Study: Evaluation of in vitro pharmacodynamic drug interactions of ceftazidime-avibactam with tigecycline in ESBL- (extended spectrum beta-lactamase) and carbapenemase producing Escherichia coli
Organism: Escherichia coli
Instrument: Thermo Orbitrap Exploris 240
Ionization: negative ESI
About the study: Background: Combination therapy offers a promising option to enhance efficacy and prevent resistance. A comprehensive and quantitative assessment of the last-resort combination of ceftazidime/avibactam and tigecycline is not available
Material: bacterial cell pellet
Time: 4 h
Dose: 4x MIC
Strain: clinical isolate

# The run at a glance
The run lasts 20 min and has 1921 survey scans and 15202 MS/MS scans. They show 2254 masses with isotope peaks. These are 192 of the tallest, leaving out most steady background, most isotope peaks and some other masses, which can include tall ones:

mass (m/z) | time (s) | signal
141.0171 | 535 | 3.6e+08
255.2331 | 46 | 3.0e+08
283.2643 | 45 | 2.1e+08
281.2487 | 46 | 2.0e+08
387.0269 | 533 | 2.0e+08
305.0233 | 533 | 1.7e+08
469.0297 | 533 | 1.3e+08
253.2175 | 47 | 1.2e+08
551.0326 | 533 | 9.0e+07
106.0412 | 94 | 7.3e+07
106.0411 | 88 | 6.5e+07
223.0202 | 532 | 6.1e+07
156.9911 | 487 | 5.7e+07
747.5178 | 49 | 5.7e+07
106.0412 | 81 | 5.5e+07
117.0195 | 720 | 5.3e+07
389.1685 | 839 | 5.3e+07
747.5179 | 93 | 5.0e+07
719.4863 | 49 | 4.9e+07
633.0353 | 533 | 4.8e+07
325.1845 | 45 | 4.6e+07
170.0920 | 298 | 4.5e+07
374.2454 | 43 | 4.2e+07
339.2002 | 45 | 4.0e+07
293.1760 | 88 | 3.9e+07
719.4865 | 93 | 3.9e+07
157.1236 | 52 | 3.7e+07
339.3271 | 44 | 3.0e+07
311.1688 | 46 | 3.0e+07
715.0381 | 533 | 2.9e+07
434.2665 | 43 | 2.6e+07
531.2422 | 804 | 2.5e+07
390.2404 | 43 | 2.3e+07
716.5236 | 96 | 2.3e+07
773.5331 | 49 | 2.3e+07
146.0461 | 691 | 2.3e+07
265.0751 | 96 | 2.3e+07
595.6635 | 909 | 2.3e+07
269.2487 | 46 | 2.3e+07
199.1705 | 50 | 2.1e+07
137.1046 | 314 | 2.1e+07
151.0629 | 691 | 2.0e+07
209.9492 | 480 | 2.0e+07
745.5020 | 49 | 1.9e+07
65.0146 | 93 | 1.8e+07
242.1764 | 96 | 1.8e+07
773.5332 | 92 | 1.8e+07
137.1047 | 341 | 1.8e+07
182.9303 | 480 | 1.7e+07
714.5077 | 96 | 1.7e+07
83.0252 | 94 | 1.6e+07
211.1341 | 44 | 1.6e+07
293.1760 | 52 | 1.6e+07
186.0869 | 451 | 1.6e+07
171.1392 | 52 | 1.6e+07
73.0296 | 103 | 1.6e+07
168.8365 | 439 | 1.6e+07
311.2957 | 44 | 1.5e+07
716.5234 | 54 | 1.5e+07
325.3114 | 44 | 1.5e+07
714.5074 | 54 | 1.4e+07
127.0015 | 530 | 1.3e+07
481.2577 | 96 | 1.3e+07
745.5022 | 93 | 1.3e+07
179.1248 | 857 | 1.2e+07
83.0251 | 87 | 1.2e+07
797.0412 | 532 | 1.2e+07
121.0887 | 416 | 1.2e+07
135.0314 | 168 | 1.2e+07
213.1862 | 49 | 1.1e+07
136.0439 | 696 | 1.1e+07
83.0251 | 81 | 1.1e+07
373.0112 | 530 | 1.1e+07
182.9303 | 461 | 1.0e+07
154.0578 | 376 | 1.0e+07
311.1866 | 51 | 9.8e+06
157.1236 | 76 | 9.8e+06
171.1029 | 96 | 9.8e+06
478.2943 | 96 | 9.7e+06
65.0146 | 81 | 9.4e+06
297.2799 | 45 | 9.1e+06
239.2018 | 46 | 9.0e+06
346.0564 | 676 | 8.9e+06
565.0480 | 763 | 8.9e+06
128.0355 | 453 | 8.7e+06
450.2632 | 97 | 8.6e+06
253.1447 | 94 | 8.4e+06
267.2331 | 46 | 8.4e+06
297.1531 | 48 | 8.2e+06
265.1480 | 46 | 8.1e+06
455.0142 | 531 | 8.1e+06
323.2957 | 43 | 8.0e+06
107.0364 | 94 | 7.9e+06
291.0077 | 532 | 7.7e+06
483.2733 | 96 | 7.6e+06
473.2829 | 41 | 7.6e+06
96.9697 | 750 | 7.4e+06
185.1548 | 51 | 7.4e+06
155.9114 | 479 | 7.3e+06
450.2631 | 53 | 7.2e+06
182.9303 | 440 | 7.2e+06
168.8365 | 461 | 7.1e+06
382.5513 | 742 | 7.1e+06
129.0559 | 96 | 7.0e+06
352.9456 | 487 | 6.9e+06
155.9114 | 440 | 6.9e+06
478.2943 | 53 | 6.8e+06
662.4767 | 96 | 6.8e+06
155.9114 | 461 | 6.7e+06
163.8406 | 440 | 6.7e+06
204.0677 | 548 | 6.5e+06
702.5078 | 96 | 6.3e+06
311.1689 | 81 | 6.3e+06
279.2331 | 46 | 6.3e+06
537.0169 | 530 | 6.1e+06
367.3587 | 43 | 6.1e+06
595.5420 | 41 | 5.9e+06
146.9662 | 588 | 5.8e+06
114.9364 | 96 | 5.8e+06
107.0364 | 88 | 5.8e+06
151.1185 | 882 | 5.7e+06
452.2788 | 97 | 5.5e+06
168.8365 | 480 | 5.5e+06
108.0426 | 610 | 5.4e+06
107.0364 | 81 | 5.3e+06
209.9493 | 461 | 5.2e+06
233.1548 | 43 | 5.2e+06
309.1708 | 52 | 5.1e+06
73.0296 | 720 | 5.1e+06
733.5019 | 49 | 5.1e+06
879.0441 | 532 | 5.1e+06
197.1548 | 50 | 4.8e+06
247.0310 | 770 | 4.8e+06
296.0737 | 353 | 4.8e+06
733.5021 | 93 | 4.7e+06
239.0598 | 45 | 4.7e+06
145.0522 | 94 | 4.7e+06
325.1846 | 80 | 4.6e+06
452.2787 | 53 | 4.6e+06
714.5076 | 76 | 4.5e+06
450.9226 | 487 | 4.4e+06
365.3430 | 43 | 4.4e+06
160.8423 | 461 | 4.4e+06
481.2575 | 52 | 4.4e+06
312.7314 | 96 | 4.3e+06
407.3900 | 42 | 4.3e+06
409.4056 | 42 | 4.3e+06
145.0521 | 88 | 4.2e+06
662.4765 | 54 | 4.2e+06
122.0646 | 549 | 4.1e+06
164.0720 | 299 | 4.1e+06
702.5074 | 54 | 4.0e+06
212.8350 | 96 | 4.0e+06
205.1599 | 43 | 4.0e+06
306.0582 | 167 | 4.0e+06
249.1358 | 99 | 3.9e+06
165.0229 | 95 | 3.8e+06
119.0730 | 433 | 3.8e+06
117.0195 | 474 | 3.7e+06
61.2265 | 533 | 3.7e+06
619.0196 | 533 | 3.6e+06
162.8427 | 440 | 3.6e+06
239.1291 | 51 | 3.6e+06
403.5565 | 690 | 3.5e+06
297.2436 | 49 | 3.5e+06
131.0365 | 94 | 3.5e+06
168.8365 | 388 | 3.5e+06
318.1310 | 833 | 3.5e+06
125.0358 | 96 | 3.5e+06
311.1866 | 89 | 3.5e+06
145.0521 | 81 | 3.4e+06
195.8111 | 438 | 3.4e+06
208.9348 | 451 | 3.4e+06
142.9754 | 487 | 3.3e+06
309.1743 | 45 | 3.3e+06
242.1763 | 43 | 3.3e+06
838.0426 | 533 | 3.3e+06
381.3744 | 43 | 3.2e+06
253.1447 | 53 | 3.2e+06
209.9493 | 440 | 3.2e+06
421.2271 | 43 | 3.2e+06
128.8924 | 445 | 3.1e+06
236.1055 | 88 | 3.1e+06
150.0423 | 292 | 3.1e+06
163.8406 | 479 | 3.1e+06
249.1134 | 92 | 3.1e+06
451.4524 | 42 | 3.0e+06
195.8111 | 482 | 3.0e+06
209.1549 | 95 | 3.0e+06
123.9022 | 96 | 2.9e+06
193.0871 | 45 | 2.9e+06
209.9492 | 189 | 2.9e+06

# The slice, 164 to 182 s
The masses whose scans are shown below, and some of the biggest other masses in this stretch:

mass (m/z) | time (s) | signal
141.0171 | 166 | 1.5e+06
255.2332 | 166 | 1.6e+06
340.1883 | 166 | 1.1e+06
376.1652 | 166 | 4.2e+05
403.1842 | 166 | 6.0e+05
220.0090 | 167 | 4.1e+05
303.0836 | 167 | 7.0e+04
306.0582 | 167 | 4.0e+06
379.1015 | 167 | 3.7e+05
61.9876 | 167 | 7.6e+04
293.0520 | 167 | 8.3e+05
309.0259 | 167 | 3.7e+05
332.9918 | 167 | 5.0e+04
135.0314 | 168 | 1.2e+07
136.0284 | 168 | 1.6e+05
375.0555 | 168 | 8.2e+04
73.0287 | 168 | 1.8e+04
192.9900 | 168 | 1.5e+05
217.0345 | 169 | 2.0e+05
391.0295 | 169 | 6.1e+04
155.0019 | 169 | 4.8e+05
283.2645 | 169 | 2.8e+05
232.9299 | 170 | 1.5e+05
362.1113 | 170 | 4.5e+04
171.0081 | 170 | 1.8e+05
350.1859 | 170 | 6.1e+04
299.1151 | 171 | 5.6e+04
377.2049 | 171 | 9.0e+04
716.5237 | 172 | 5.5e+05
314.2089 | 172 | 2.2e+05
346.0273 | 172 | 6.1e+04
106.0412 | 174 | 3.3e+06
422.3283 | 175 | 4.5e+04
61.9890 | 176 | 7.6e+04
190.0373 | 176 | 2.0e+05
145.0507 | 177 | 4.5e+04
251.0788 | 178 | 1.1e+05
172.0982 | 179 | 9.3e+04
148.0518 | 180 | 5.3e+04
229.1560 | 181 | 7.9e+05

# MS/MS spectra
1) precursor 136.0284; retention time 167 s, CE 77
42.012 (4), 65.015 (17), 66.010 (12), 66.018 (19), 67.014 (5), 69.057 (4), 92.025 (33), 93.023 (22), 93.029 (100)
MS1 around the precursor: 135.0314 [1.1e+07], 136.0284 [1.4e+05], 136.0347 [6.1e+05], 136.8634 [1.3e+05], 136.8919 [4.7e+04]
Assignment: Not annotated. The spectrum may be mixed.

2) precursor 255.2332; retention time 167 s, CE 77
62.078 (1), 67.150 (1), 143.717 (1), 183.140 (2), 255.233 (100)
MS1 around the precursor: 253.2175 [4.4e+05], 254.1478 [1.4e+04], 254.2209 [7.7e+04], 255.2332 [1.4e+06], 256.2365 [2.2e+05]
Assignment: Composition C16H31O2-; not identified further. A better scan would help confirm this.

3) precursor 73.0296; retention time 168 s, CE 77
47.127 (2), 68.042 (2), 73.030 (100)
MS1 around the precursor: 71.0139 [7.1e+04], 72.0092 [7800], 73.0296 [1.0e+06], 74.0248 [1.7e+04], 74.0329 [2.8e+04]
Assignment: Tentative composition C3H5O2-. A better scan would help confirm this.

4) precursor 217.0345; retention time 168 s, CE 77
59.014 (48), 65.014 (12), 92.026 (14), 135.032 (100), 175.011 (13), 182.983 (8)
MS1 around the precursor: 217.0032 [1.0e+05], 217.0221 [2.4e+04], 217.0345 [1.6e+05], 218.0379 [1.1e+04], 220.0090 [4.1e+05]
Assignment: Not annotated.

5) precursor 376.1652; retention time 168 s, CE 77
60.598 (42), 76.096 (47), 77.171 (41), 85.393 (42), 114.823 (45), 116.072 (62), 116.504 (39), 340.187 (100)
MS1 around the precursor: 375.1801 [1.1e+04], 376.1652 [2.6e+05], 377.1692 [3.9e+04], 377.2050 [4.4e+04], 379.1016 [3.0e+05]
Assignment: Tentative composition C16H27ClN3O5-. This ion alone may not settle the call. Some main peaks are unassigned, so the spectrum may be mixed.

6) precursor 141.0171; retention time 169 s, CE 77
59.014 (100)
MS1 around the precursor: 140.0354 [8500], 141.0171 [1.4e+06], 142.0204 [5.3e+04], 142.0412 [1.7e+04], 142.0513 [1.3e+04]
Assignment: Tentative composition C4H6NaO4-. This ion alone may not settle the call.
Peak formulas, by exact mass: 59.014 C2H3O2- loss of C2H3NaO2

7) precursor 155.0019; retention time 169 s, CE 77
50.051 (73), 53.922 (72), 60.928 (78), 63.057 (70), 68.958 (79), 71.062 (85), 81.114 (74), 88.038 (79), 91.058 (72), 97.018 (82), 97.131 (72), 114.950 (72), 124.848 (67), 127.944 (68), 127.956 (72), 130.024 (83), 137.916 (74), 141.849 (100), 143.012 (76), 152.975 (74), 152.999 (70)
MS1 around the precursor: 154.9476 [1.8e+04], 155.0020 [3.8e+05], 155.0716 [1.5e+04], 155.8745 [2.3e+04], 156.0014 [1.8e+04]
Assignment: Tentative composition C3H7O5S-. This ion alone may not settle the call. Some main peaks are unassigned, so the spectrum may be mixed.

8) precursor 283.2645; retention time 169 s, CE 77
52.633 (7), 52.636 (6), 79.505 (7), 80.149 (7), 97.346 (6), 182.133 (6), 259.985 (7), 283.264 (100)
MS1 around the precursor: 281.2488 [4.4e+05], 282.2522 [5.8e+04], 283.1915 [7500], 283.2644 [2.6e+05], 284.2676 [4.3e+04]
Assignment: Composition C18H35O2-; not identified further. A better scan would help confirm this.

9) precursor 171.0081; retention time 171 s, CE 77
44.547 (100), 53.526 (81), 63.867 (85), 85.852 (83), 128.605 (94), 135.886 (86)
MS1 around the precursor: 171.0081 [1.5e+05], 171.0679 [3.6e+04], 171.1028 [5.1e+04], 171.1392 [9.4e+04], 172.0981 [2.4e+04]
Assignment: Composition C5H4ClN4O-; not identified further. This ion alone may not settle the call. Some main peaks are unassigned, so the spectrum may be mixed. The spectrum may be mixed.

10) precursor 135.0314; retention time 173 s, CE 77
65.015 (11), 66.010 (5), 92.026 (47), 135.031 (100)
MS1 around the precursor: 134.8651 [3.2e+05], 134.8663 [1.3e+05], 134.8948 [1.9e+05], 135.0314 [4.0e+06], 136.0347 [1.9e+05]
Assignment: Elutes with scan 9, and the two masses fit one molecule, C5H4N4O, as [M+Cl]- there and [M-H]- here. So this ion is probably C5H3N4O-.
Peak formulas, by exact mass: 135.031 C5H3N4O- (precursor) | 92.026 C4H2N3- loss of HNCO | 65.015 C3HN2- loss of C2H2N2O

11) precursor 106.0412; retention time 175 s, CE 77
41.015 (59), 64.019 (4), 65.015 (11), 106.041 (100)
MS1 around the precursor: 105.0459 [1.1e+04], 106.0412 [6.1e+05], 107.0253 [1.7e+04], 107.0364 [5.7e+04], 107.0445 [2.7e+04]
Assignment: Likely formula C5H5N3 ([M-H]-, ion C5H4N3-).
Structure candidates for C5H5N3 [M-H]-, most likely first: 5-ethynyl-1H-imidazol-2-amine, C#Cc1cnc(N)[nH]1: 0.11 | CC(CC#N)=NC#N (in silico): 0.04 | other: 0.85
Peak formulas, by exact mass: 106.041 C5H4N3- (precursor) | 65.015 C3HN2- loss of C2H3N | 64.019 C4H2N- loss of CH2N2

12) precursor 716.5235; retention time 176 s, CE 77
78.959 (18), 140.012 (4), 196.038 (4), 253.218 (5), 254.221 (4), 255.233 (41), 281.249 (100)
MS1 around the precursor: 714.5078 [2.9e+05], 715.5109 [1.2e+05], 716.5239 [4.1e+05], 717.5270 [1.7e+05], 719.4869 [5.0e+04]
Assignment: Fragments are those of a phosphatidylethanolamine. Mass fits PE 16:0_18:1, C39H76NO8P, as [M-H]-. Chain lengths come from the fragments; sn-positions and double-bond positions are open.
Peak formulas, by exact mass: 281.249 C18H33O2- | 255.233 C16H31O2- | 253.218 C16H29O2- | 78.959 O3P-

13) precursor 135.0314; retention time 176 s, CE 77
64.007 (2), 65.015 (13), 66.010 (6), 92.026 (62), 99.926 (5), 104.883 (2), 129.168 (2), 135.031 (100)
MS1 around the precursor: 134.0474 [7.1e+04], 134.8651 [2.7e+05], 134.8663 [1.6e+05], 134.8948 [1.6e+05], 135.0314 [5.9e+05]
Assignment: Appears at about the same time as scan 9, and the two masses fit one molecule, C5H4N4O, as [M+Cl]- there and [M-H]- here. The ion is then C5H3N4O-.
Peak formulas, by exact mass: 135.031 C5H3N4O- (precursor) | 92.026 C4H2N3- loss of HNCO | 65.015 C3HN2- loss of C2H2N2O

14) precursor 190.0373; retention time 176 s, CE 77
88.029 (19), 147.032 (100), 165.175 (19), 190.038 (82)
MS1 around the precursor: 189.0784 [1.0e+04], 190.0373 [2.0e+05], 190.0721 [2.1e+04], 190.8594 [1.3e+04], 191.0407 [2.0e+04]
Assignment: Likely formula C7H5N5O2 ([M-H]-, ion C7H4N5O2-).
Structure candidates for C7H5N5O2 [M-H]-, most likely first: 2-amino-4-oxo-1H-pteridine-6-carbaldehyde, Nc1nc(=O)c2nc(C=O)cnc2[nH]1: 0.38 | 2-amino-7-methylpteridine-4,6-dione, CC1=NC2=NC(N)=NC(=O)C2=NC1=O: 0.03 | other: 0.59

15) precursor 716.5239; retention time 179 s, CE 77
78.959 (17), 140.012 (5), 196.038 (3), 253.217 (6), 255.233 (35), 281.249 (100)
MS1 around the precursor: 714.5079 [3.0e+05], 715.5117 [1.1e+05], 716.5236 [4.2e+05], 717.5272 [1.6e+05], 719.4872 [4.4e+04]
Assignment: phosphatidylethanolamine; PE 16:0_18:1; C39H76NO8P; [M-H]-.
Peak formulas, by exact mass: 281.249 C18H33O2- | 255.233 C16H31O2- | 253.217 C16H29O2- | 140.012 C2H7NO4P- | 78.959 O3P-

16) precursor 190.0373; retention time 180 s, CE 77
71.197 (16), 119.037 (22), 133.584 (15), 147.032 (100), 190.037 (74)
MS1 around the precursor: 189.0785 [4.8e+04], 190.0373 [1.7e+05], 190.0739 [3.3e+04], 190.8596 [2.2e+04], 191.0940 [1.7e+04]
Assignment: Likely formula C7H5N5O2 ([M-H]-, ion C7H4N5O2-).
Structure candidates for C7H5N5O2 [M-H]-, most likely first: 2-amino-4-oxo-1H-pteridine-6-carbaldehyde, Nc1nc(=O)c2nc(C=O)cnc2[nH]1: 0.22 | other: 0.78
Peak formulas, by exact mass: 190.037 C7H4N5O2- (precursor) | 119.037 C5H3N4- loss of C2HNO2

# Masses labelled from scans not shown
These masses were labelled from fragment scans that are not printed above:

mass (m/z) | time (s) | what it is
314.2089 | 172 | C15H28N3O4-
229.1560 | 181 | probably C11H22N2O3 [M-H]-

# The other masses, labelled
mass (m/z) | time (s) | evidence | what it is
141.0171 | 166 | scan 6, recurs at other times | tentatively C4H6NaO4- (perhaps background, or a peak's tail)
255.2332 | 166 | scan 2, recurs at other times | probably C16H31O2- (perhaps background, or a peak's tail)
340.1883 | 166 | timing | probably [M-H]- of the molecule that gives 376.1652 (tentatively C16H27N3O5)
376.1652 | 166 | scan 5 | tentatively C16H27ClN3O5- (the spectrum may be mixed), which with 340.1883 and 403.1842 fits [M+Cl]- of C16H27N3O5
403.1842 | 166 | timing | probably [M+NO3]- of the molecule that gives 376.1652 (tentatively C16H27N3O5)
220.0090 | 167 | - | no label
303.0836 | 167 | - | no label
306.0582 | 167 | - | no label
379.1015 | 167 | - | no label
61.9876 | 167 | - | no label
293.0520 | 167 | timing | probably [2M+Na-2H]- of the molecule that gives 135.0314 (C5H4N4O)
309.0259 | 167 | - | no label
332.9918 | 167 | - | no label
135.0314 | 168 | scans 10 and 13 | probably C5H4N4O [M-H]-
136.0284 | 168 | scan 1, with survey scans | probably an isotope peak of 135.0314
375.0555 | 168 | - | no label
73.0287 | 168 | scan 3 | tentatively C3H5O2-
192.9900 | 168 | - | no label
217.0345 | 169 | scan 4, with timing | probably [M-H+CH3COONa]- of the molecule that gives 135.0314 (C5H4N4O)
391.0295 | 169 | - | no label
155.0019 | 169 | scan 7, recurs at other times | tentatively C3H7O5S- (the spectrum may be mixed) (perhaps background, or a peak's tail)
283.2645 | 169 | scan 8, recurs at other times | probably C18H35O2- (perhaps background, or a peak's tail)
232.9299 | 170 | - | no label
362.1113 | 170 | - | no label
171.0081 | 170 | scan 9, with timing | probably [M+Cl]- of the molecule that gives 135.0314 (C5H4N4O)
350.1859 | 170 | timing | probably [M+Cl]- of the molecule that gives 314.2089 (C15H29N3O4)
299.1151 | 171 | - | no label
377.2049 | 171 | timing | probably [M+NO3]- of the molecule that gives 314.2089 (C15H29N3O4)
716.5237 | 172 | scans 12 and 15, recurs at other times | PE 16:0_18:1, C39H76NO8P [M-H]- (perhaps background, or a peak's tail)
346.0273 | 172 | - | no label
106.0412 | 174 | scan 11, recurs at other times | probably C5H5N3 [M-H]- (perhaps background, or a peak's tail)
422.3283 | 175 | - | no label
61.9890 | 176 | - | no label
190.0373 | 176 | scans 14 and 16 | probably C7H5N5O2 [M-H]-
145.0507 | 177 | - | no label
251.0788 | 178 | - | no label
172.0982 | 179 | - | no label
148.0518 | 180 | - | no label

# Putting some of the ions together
- At 166 s, 3 masses probably come from one molecule, C16H27N3O5: 376.1652 [M+Cl]-, 340.1883 [M-H]- and 403.1842 [M+NO3]-.
- At 168 s, 4 masses probably come from one molecule, C5H4N4O: 135.0314 [M-H]-, 171.0081 [M+Cl]-, 217.0345 [M-H+CH3COONa]- and 293.0520 [2M+Na-2H]-.
- At 172 s, 3 masses probably come from one molecule, C15H29N3O4: 314.2089 [M-H]-, 350.1859 [M+Cl]- and 377.2049 [M+NO3]-.